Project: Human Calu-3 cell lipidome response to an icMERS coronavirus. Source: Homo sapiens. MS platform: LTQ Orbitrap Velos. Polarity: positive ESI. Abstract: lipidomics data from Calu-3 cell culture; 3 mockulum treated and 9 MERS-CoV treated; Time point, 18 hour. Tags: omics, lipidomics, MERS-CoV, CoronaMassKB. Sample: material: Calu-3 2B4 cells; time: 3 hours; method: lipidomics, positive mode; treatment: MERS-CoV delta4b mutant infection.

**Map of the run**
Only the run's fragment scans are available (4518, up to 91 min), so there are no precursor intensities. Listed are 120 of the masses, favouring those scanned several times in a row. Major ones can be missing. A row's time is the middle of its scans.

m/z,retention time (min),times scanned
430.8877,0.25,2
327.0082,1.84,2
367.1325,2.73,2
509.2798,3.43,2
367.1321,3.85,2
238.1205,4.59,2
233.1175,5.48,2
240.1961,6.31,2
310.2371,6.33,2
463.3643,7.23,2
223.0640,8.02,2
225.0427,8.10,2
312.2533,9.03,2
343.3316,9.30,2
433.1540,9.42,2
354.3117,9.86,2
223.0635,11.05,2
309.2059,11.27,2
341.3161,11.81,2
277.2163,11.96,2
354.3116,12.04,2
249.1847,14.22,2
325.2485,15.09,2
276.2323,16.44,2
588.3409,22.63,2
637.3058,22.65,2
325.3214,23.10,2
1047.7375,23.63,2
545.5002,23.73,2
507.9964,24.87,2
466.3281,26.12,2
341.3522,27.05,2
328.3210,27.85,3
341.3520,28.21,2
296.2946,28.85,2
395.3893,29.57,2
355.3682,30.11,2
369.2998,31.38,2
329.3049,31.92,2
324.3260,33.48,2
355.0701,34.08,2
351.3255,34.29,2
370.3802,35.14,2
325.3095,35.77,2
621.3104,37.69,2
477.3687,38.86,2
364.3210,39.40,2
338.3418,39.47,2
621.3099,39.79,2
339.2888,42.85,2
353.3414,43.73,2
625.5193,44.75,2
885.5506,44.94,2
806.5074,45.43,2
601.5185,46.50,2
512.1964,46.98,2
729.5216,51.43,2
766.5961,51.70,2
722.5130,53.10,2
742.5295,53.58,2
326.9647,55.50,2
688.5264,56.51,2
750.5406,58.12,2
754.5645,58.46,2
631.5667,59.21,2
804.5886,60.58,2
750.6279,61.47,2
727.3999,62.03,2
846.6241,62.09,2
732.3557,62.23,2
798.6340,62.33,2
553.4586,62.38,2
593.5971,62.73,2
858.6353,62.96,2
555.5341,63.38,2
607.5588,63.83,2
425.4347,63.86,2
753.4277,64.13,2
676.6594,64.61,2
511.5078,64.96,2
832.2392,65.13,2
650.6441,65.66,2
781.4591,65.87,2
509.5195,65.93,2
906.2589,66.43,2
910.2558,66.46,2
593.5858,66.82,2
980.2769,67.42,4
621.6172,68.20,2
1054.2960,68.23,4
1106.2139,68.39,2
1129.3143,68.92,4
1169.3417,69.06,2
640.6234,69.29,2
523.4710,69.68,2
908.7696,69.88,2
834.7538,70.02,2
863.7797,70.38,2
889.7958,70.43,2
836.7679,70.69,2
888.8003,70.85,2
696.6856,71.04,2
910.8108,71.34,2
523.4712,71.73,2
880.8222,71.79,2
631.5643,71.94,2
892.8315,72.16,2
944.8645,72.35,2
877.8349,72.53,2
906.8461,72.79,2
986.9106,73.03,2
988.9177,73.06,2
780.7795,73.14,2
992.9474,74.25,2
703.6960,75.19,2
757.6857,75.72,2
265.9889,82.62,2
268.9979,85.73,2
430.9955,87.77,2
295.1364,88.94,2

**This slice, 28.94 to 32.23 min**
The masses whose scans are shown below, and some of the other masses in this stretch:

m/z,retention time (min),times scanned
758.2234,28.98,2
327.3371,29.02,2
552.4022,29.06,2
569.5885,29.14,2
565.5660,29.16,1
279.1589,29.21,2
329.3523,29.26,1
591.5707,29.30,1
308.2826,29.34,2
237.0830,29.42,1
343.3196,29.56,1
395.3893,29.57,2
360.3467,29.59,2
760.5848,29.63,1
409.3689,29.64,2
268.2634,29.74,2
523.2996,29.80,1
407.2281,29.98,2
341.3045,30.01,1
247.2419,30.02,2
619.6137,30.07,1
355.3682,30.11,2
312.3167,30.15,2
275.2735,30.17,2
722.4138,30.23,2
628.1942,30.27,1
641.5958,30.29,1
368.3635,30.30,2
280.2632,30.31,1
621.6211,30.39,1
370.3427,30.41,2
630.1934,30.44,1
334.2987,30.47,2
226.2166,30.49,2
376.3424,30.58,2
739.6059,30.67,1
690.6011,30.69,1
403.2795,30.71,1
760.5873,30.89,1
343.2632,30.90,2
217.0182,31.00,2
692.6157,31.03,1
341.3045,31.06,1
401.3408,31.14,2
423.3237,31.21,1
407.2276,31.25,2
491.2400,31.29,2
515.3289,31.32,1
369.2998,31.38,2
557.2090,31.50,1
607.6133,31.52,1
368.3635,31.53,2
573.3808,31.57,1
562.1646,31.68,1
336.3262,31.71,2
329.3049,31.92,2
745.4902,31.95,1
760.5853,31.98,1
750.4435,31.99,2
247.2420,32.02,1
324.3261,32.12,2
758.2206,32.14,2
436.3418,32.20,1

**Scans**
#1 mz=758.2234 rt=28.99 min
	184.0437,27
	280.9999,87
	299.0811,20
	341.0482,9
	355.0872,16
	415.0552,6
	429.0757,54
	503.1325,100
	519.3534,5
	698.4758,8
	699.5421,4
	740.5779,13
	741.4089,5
Reads as siloxane background ion. A better scan would help confirm this. Confidence 0.93.

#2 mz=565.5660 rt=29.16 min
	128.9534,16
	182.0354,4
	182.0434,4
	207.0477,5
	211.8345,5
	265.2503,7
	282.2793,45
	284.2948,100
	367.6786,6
Ranked ion formulas (unconfirmed): C36H73N2O2+, score 0.15.

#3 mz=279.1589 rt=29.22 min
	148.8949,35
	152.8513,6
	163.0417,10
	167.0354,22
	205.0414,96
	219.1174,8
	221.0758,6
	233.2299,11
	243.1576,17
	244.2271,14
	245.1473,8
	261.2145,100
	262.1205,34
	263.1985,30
Ion formula C16H23O4+; adduct and structure open. A better scan would help confirm this. Some main peaks are unassigned, so the spectrum may be mixed.

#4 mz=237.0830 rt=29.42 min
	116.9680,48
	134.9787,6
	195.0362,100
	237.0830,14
Reads as inorganic or metal-containing ion. Confidence 0.93.

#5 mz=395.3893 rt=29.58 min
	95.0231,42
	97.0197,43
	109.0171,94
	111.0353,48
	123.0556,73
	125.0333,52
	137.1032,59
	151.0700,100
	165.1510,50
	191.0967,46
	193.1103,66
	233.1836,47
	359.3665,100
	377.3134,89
Ion formula C26H51O2+; adduct and structure open. A better scan would help confirm this. Some main peaks are unassigned, so the spectrum may be mixed.

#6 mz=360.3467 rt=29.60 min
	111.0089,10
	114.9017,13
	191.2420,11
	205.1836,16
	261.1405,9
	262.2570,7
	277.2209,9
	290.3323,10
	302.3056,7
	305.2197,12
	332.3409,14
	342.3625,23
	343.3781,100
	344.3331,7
Ion formula probably C21H46NO3+. A better scan would help confirm this. Some main peaks are unassigned, so the spectrum may be mixed.

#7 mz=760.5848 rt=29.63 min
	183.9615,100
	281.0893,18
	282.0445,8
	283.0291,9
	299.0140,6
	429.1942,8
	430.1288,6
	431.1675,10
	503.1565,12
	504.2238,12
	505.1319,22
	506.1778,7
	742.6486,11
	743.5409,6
Ion formula probably C42H83NO8P+. A better scan would help confirm this. Some main peaks are unassigned, so the spectrum may be mixed.

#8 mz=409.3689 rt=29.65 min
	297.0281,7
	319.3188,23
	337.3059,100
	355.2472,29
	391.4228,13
Ion formula C26H49O3+; adduct and structure open. A better scan would help confirm this. Some main peaks are unassigned, so the spectrum may be mixed.

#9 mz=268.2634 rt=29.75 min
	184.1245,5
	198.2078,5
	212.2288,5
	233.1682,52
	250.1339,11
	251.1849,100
Ion formula C17H34NO+; adduct and structure open. A better scan would help confirm this. Some main peaks are unassigned, so the spectrum may be mixed.

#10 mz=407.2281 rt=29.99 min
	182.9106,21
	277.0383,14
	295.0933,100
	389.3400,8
Ion formula C20H39O4S2+; adduct and structure open. A better scan would help confirm this. Some main peaks are unassigned, so the spectrum may be mixed.

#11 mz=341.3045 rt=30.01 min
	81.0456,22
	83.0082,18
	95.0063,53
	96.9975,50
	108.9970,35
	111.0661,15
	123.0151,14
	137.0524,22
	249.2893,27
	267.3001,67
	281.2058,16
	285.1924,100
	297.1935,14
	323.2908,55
Ion formula C21H41O3+; adduct and structure open. A better scan would help confirm this.

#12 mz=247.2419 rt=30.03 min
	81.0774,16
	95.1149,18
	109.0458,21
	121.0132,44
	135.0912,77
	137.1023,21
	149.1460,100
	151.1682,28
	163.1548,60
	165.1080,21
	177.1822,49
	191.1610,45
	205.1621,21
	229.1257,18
Ion formula C18H31+; adduct and structure open. A better scan would help confirm this. Some main peaks are unassigned, so the spectrum may be mixed.

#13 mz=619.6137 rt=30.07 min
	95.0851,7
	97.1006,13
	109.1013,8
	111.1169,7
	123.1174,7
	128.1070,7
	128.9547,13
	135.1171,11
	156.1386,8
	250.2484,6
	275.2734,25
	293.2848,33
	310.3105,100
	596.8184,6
Ion formula probably C40H79N2O2+. Confidence 0.80.
Peaks:
95.0851 C7H11+
97.1006 C7H13+
109.1013 C8H13+
111.1169 C8H15+
123.1174 C9H15+
128.1070 C7H14NO+
135.1171 C10H15+
156.1386 C9H18NO+
275.2734 C20H35+
293.2848 C20H37O+
310.3105 C20H40NO+

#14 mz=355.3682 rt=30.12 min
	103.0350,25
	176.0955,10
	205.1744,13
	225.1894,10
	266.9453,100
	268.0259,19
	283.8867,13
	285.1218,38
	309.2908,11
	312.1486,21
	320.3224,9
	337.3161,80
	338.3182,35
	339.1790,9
Reads as siloxane background ion. A better scan would help confirm this. Confidence 0.93.

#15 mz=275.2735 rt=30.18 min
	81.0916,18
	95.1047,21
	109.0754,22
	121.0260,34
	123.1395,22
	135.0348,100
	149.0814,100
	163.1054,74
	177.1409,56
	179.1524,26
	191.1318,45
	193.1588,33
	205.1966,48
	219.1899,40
Ion formula C20H35+; adduct and structure open. A better scan would help confirm this. Some main peaks are unassigned, so the spectrum may be mixed.

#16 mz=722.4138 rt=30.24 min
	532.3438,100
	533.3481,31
Tentatively Antioxidant TH-1790, Cc1cc(C(C)(C)C)c(O)c(C)c1Cn1c(=O)n(Cc2c(C)cc(C(C)(C)C)c(O)c2C)c(=O)n(Cc2c(C)cc(C(C)(C)C)c(O)c2C)c1=O (C42H57N3O6, [M+Na]+). A better scan would help confirm this. Confidence 0.53.
Candidates for C42H57N3O6 [M+Na]+, with the chance of each:
Antioxidant TH-1790, Cc1cc(C(C)(C)C)c(O)c(C)c1Cn1c(=O)n(Cc2c(C)cc(C(C)(C)C)c(O)c2C)c(=O)n(Cc2c(C)cc(C(C)(C)C)c(O)c2C)c1=O, p=53%
CCc1cc(Cn2c(=O)n(Cc3cc(CC)c(O)c(C(C)(C)C)c3)c(=O)n(Cc3cc(CC)c(O)c(C(C)(C)C)c3)c2=O)cc(C(C)(C)C)c1O, p=3%
CC(C)c1cc(Cn2c(=O)n(Cc3cc(C(C)C)c(O)c(C(C)C)c3)c(=O)n(Cc3cc(C(C)C)c(O)c(C(C)C)c3)c2=O)cc(C(C)C)c1O, p=3%
something else, p=41%
Peaks:
532.3438 C34H46NO4+

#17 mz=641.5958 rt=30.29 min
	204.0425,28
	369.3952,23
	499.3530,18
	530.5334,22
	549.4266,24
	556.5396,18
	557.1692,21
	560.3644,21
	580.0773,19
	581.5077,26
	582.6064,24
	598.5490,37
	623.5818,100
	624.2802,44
Ion formula probably C40H78N2NaO2+. Another ion of the same compound would help confirm this.

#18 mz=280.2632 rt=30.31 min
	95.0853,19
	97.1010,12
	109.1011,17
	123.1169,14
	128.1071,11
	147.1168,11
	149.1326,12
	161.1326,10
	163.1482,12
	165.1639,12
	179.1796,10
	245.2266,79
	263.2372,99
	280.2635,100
Tentatively the lipid FA 18:2 amide (C18H33NO, [M+H]+). Confidence 0.69.
Peaks:
95.0853 C7H11+
97.1010 C7H13+
109.1011 C8H13+
123.1169 C9H15+
128.1071 C7H14NO+
147.1168 C11H15+
149.1326 C11H17+
163.1482 C12H19+
165.1639 C12H21+
179.1796 C13H23+
245.2266 C18H29+ (loss of H2O + NH3)
263.2372 C18H31O+ (loss of NH3)
280.2635 C18H34NO+ precursor

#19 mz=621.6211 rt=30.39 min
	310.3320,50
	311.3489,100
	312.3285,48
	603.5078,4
Ion formula probably C40H79N2O2+. What was isolated is the M+2 isotope of that ion.

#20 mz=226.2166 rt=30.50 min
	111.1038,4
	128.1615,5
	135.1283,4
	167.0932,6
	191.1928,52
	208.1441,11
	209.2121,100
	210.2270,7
Ion formula C14H28NO+; adduct and structure open. A better scan would help confirm this.

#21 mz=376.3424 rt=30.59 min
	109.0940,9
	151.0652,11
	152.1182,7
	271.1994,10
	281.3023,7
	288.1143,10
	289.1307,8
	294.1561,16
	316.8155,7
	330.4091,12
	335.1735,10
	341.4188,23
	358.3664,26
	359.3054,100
Ion formula probably C21H46NO4+. A better scan would help confirm this.

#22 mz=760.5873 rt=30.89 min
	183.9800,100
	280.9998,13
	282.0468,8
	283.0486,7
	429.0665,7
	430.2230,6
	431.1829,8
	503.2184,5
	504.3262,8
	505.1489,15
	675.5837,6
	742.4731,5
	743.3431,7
Ion formula probably C42H83NO8P+. A better scan would help confirm this. Confidence 0.73.

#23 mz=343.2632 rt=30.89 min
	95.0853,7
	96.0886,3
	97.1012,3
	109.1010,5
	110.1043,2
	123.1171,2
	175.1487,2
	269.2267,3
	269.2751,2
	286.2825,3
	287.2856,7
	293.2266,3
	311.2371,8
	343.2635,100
Tentatively the lipid FA 22:6 methyl ester (C23H34O2, [M+H]+). Confidence 0.56.
Peaks:
95.0853 C7H11+
97.1012 C7H13+
109.1010 C8H13+
123.1171 C9H15+
175.1487 C13H19+
269.2267 C20H29+ (loss of C3H6O2)
293.2266 C22H29+
311.2371 C22H31O+ (loss of CH4O)
343.2635 C23H35O2+ precursor

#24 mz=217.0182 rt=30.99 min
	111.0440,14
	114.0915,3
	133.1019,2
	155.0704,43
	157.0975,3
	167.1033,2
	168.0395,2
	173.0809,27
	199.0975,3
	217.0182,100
Fragments with one fitting formula: 111.0440 C6H7O2+.

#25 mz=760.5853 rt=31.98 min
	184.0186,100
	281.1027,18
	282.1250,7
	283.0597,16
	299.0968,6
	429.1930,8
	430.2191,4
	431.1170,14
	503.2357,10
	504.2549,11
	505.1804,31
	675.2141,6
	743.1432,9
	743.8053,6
Ion formula probably C42H83NO8P+. Some main peaks are unassigned, so the spectrum may be mixed.

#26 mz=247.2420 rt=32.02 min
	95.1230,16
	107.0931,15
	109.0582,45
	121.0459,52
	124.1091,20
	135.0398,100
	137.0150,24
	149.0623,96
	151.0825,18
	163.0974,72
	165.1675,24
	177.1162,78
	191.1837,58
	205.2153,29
Ion formula C18H31+; adduct and structure open. A better scan would help confirm this. Some main peaks are unassigned, so the spectrum may be mixed.

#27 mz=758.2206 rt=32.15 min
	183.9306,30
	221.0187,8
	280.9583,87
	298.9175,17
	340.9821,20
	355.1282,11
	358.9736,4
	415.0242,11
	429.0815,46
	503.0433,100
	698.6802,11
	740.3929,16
Reads as siloxane background ion. A better scan would help confirm this. Confidence 0.93.

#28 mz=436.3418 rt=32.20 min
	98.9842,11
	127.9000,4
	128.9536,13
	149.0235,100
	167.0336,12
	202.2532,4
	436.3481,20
Ion formula probably C26H46NO4+. Confidence 0.89.
Candidates for C26H42O4 [M+NH4]+, with the chance of each:
Dinonyl phthalate, CCCCCCCCCOC(=O)c1ccccc1C(=O)OCCCCCCCCC, p=16%
2-octadecoxycarbonylbenzoic acid, CCCCCCCCCCCCCCCCCCOC(=O)c1ccccc1C(=O)O, p=8%
2-(16-methylheptadecan-7-yloxycarbonyl)benzoic acid, CCCCCCC(CCCCCCCCC(C)C)OC(=O)c1ccccc1C(=O)O, p=5%
Octyl decyl phthalate, CCCCCCCCCCOC(=O)c1ccccc1C(=O)OCCCCCCCC, p=4%
2-(2-methylheptadecan-4-yloxycarbonyl)benzoic acid, CCCCCCCCCCCCCC(CC(C)C)OC(=O)c1ccccc1C(=O)O, p=4%
something else, p=63%
Peaks:
149.0235 C8H5O3+
167.0336 C8H7O4+

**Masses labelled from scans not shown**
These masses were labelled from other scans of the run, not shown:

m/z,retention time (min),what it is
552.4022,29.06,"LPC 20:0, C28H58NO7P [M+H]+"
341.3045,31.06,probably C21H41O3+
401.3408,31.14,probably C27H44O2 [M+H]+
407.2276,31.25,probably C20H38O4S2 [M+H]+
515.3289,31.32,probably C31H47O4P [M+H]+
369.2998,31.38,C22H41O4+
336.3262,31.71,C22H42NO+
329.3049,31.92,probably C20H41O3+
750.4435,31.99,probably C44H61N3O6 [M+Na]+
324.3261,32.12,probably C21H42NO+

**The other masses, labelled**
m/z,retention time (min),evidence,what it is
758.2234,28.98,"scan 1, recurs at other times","probably a siloxane background ion (perhaps background, or a peak's tail)"
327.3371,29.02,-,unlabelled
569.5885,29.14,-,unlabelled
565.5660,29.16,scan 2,unlabelled
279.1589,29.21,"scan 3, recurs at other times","probably C16H23O4+ (the spectrum may be mixed) (perhaps background, or a peak's tail)"
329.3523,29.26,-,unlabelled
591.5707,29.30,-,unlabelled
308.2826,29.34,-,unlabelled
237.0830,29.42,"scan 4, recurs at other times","probably an inorganic or metal-containing ion (perhaps background, or a peak's tail)"
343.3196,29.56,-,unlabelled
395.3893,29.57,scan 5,probably C26H51O2+ (the spectrum may be mixed)
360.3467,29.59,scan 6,tentatively C21H46NO3+ (the spectrum may be mixed)
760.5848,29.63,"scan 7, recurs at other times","tentatively C42H83NO8P+ (the spectrum may be mixed) (perhaps background, or a peak's tail)"
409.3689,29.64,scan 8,probably C26H49O3+ (the spectrum may be mixed)
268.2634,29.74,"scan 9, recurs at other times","probably C17H34NO+ (the spectrum may be mixed) (perhaps background, or a peak's tail)"
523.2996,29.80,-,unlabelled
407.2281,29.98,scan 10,probably C20H39O4S2+ (the spectrum may be mixed)
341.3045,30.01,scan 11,probably C21H41O3+
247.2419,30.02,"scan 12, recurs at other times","probably C18H31+ (the spectrum may be mixed) (perhaps background, or a peak's tail)"
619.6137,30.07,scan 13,tentatively C40H79N2O2+
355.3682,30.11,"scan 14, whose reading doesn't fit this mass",unlabelled
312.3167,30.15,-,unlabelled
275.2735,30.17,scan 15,probably C20H35+ (the spectrum may be mixed)
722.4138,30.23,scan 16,"tentatively Antioxidant TH-1790, C42H57N3O6 [M+Na]+, usually a lab contaminant"
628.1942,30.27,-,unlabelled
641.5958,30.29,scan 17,tentatively C40H78N2NaO2+
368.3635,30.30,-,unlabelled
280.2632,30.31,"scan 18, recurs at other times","tentatively FA 18:2 amide, C18H33NO [M+H]+ (perhaps background, or a peak's tail)"
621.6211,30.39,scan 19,perhaps an isotope peak of C40H79N2O2+
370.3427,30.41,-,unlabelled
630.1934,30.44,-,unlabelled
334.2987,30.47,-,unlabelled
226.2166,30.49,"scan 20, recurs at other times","probably C14H28NO+ (perhaps background, or a peak's tail)"
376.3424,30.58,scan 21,tentatively C21H46NO4+
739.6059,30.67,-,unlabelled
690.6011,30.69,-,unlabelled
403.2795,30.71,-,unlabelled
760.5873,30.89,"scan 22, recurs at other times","tentatively C42H83NO8P+ (perhaps background, or a peak's tail)"
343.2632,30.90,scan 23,"tentatively FA 22:6 methyl ester, C23H34O2 [M+H]+"
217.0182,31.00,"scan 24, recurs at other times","unlabelled (perhaps background, or a peak's tail)"
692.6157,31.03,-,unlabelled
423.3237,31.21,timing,probably [M+Na]+ of the molecule that gives 401.3408 (C27H44O2)
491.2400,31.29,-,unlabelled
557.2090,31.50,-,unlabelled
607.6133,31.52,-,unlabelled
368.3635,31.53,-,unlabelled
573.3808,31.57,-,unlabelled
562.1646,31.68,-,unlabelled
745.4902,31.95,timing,probably [M+NH4]+ of the molecule that gives 750.4435 (C44H61N3O6)
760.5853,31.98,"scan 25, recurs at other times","tentatively C42H83NO8P+ (the spectrum may be mixed) (perhaps background, or a peak's tail)"
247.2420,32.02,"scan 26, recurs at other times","probably C18H31+ (the spectrum may be mixed) (perhaps background, or a peak's tail)"
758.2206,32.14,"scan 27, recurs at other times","probably a siloxane background ion (perhaps background, or a peak's tail)"
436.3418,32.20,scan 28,tentatively C26H46NO4+

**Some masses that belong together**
- At 31.14 min, 2 masses probably come from one molecule, C27H44O2: 401.3408 [M+H]+ and 423.3237 [M+Na]+.
- At 31.99 min, 2 masses probably come from one molecule, C44H61N3O6: 750.4435 [M+Na]+ and 745.4902 [M+NH4]+.